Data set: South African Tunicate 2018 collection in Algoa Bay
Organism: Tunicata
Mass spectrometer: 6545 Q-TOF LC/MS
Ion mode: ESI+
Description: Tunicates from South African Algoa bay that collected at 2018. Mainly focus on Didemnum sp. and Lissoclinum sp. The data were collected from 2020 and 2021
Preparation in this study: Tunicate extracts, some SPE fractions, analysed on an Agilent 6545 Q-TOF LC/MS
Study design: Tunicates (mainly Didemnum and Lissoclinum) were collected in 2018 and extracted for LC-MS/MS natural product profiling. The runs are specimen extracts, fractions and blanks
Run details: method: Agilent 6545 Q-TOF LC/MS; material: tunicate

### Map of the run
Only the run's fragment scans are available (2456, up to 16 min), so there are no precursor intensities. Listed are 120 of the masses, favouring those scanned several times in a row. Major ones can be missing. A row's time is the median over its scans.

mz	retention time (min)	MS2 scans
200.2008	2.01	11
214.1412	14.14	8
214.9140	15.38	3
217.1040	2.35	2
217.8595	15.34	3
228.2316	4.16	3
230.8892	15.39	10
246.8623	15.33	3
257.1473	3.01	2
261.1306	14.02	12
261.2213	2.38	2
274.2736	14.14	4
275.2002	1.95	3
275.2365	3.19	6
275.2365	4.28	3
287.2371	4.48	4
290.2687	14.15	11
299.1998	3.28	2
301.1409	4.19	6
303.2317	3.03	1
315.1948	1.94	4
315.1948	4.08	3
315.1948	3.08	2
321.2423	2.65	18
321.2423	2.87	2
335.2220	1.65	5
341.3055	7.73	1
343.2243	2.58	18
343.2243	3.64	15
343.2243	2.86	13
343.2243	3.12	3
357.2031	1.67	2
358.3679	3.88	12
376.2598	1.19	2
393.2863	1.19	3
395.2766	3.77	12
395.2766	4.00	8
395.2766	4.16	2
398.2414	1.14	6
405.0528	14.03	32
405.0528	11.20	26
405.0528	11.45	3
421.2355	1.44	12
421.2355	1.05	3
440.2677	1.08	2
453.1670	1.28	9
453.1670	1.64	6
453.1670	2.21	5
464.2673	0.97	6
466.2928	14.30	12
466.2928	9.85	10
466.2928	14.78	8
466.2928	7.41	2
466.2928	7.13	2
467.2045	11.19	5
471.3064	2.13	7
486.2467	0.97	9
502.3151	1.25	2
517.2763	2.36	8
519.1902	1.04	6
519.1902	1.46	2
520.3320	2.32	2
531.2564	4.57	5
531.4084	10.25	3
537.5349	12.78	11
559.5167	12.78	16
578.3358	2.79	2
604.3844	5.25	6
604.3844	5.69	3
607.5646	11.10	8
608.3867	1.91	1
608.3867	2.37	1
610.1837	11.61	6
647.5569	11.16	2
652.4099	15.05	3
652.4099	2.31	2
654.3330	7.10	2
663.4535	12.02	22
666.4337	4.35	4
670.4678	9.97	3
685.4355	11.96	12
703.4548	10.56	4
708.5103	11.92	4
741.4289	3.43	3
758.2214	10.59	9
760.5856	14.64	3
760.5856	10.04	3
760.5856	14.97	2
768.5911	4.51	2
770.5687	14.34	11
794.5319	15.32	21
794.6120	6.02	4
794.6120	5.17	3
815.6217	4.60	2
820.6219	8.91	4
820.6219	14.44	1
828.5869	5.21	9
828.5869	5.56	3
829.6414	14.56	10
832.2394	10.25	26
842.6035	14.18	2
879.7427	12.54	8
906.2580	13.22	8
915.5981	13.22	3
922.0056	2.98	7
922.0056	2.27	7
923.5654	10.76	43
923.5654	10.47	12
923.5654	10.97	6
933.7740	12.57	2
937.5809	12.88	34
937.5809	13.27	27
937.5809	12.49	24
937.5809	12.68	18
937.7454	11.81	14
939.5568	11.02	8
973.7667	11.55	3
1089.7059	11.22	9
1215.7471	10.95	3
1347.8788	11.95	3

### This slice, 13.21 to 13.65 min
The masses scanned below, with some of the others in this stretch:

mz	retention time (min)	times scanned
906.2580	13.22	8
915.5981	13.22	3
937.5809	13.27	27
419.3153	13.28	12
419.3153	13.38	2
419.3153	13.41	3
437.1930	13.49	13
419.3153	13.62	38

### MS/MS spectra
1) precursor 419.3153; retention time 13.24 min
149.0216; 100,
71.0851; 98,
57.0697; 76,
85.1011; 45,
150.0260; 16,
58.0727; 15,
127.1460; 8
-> By mass alone: 85.1011 C6H13+, 71.0851 C5H11+, 57.0697 C4H9+.

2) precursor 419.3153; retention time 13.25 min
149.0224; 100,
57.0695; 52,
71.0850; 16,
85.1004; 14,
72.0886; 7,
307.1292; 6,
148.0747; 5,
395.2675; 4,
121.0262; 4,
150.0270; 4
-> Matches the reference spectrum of Diisononyl phthalate. Formula C26H42O4, ion [M+H]+, structure CC(C)CCCCCCOC(=O)c1ccccc1C(=O)OCCCCCCC(C)C. Stereochemistry is not determined.
Peaks: 57.0695 C4H9+; 71.0850 C5H11+; 85.1004 C6H13+; 149.0224 C8H5O3+

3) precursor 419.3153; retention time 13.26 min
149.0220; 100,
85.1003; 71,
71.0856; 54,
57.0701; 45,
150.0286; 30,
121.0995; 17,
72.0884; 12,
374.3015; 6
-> C26H43O4+; most likely C26H42O4 as [M+H]+. No structure assigned. A better scan would help confirm this.
Peaks: 57.0701 C4H9+; 71.0856 C5H11+; 85.1003 C6H13+
Possible structures for C26H42O4 [M+H]+ (probability): Diisononyl phthalate, CC(C)CCCCCCOC(=O)c1ccccc1C(=O)OCCCCCCC(C)C, p=0.14; Octyl decyl phthalate, CCCCCCCCCCOC(=O)c1ccccc1C(=O)OCCCCCCCC, p=0.06; CC(C)CCCCCCCCOC(=O)c1ccccc1C(=O)OCCCCC(C)C, p=0.04; Dinonyl phthalate, CCCCCCCCCOC(=O)c1ccccc1C(=O)OCCCCCCCCC, p=0.04; none of these, p=0.72

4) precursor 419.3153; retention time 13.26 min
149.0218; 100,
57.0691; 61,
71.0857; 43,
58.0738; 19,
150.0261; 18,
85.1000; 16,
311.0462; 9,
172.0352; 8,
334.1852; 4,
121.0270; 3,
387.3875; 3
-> Ion formula C26H43O4+; adduct and structure open. A better scan would help confirm this.

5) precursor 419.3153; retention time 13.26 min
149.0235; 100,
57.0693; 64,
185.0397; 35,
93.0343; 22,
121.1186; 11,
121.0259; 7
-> [M+H]+ of C26H42O4; a weak lead is Diisononyl phthalate, CC(C)CCCCCCOC(=O)c1ccccc1C(=O)OCCCCCCC(C)C or something close to it.
Peaks: 57.0693 C4H9+; 93.0343 C6H5O+; 149.0235 C8H5O3+

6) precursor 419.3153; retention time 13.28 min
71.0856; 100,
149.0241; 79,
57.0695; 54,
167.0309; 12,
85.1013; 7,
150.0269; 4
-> Ranked ion formulas (unconfirmed): C26H43O4+ 0.87. The first would be C26H42O4 as [M+H]+. Assuming C26H43O4+: assigned product ions: 149.0241 C8H5O3+, 85.1013 C6H13+, 71.0856 C5H11+, 57.0695 C4H9+. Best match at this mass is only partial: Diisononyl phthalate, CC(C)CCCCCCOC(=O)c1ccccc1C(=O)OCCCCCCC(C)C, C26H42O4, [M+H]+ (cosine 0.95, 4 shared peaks).

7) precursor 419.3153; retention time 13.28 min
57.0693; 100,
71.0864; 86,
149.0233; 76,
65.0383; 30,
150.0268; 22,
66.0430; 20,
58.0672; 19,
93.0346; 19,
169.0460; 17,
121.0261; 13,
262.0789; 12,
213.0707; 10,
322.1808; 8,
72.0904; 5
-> Ion formula C26H43O4+; adduct and structure open. A better scan would help confirm this.
Peaks: 57.0693 C4H9+; 65.0383 C5H5+; 71.0864 C5H11+; 149.0233 C8H5O3+
Possible structures for C26H42O4 [M+H]+ (probability): Diisononyl phthalate, CC(C)CCCCCCOC(=O)c1ccccc1C(=O)OCCCCCCC(C)C, p=0.23; Octyl decyl phthalate, CCCCCCCCCCOC(=O)c1ccccc1C(=O)OCCCCCCCC, p=0.07; Dinonyl phthalate, CCCCCCCCCOC(=O)c1ccccc1C(=O)OCCCCCCCCC, p=0.07; none of these, p=0.63

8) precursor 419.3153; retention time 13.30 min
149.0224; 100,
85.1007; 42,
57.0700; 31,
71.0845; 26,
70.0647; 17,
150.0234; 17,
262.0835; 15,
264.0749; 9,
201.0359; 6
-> By mass alone: 85.1007 C6H13+, 70.0647 C4H8N+, 57.0700 C4H9+. Often a marker: 70.0647 (proline immonium); isomers are possible.

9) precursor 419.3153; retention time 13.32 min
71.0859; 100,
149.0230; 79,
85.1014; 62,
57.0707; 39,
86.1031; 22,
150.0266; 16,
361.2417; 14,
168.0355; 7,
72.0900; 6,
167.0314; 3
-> Ranked ion formulas (unconfirmed): C26H43O4+ 0.82. The first would be C26H42O4 as [M+H]+. Assuming C26H43O4+: fragment formulas: 149.0230 C8H5O3+, 85.1014 C6H13+, 71.0859 C5H11+, 57.0707 C4H9+. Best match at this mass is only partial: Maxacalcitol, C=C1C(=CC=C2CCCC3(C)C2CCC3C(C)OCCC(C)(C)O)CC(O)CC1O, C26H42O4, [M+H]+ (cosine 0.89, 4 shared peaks).

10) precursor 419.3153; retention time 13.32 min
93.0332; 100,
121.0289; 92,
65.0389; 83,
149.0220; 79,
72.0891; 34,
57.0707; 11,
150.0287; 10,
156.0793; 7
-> Formula C26H42O4, ion [M+H]+. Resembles Diisononyl phthalate (C(CCCOC(=O)c1ccccc1C(=O)OCCCCCCC(C)C)CCC(C)C) but not peak for peak; possibly an isomer.
Peaks: 57.0707 C4H9+; 65.0389 C5H5+; 93.0332 C6H5O+; 121.0289 C7H5O2+

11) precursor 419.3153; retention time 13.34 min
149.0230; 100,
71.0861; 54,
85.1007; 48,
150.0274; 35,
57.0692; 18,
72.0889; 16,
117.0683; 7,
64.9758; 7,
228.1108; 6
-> Ranked ion formulas (unconfirmed): C26H43O4+ 0.76. The first would be C26H42O4 as [M+H]+. Assuming C26H43O4+: fragment formulas: 149.0230 C8H5O3+, 85.1007 C6H13+, 71.0861 C5H11+, 57.0692 C4H9+. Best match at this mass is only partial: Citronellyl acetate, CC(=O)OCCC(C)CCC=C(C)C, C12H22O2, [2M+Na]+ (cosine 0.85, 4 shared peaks).

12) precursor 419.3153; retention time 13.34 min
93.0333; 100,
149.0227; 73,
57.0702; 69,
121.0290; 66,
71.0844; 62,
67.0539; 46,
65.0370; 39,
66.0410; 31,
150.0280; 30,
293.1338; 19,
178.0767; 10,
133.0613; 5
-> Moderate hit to Diisononyl phthalate, CC(C)CCCCCCOC(=O)c1ccccc1C(=O)OCCCCCCC(C)C; C26H42O4 as [M+H]+. The formula is firmer than the structure.
Peaks: 57.0702 C4H9+; 93.0333 C6H5O+; 121.0290 C7H5O2+; 149.0227 C8H5O3+

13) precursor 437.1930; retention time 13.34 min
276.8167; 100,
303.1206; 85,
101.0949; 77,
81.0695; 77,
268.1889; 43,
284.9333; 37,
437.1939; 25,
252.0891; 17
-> Best ion formula, uncertain: C24H30NaO6+. A better scan would help confirm this.

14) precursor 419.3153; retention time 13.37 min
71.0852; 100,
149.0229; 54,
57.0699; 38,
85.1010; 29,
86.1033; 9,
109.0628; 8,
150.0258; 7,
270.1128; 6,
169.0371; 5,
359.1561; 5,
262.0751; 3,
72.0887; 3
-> Ranked ion formulas (unconfirmed): C26H43O4+ 0.75. The first would be C26H42O4 as [M+H]+. Assuming C26H43O4+: fragments: 149.0229 C8H5O3+, 85.1010 C6H13+, 71.0852 C5H11+, 57.0699 C4H9+. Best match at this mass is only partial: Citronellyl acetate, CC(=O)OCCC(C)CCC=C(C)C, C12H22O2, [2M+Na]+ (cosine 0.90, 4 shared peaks).

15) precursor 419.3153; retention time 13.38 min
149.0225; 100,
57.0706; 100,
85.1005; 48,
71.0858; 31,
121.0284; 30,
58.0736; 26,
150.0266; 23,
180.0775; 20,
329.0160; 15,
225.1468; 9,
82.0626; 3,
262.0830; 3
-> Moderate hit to Diisononyl phthalate, C(=O)(OCCCCCCC(C)C)c1ccccc1C(=O)OCCCCCCC(C)C; C26H42O4 as [M+H]+. The formula is firmer than the structure.
Peaks: 57.0706 C4H9+; 71.0858 C5H11+; 85.1005 C6H13+; 121.0284 C7H5O2+; 149.0225 C8H5O3+

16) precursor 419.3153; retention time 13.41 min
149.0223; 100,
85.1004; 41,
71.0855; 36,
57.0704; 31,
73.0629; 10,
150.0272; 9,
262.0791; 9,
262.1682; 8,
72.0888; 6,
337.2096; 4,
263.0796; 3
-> C26H43O4+; most likely C26H42O4 as [M+H]+. No structure assigned. A better scan would help confirm this.
Peaks: 57.0704 C4H9+; 71.0855 C5H11+; 85.1004 C6H13+; 149.0223 C8H5O3+
Possible structures for C26H42O4 [M+H]+ (probability): Octyl decyl phthalate, CCCCCCCCCCOC(=O)c1ccccc1C(=O)OCCCCCCCC, p=0.08; Dinonyl phthalate, CCCCCCCCCOC(=O)c1ccccc1C(=O)OCCCCCCCCC, p=0.05; Diisononyl phthalate, CC(C)CCCCCCOC(=O)c1ccccc1C(=O)OCCCCCCC(C)C, p=0.05; none of these, p=0.82

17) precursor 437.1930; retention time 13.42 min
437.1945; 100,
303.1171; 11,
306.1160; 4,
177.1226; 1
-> Best ion formula, uncertain: C24H30NaO6+. A better scan would help confirm this.

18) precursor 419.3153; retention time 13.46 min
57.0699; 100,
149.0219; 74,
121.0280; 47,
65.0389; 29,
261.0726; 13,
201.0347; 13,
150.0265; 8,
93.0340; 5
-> Putatively Diisononyl phthalate (C26H42O4, [M+H]+): CC(C)CCCCCCOC(=O)c1ccccc1C(=O)OCCCCCCC(C)C A positional isomer or stereoisomer could give the same spectrum.
Peaks: 57.0699 C4H9+; 65.0389 C5H5+; 93.0340 C6H5O+; 121.0280 C7H5O2+

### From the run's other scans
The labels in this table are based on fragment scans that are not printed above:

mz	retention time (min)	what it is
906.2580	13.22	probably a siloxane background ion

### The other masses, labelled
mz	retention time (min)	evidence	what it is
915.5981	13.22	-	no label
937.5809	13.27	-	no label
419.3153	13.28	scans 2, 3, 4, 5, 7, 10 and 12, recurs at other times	putatively Diisononyl phthalate or an isomer, C26H42O4 [M+H]+, usually a lab contaminant (perhaps background, or a peak's tail)
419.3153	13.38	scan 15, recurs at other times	tentatively Diisononyl phthalate or an isomer, C26H42O4 [M+H]+, usually a lab contaminant (perhaps background, or a peak's tail)
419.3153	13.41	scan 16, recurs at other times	probably C26H42O4 [M+H]+ (perhaps background, or a peak's tail)
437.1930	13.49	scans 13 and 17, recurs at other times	tentatively C24H30NaO6+ (perhaps background, or a peak's tail)
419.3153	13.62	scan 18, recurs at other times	putatively Diisononyl phthalate or an isomer, C26H42O4 [M+H]+, usually a lab contaminant (perhaps background, or a peak's tail)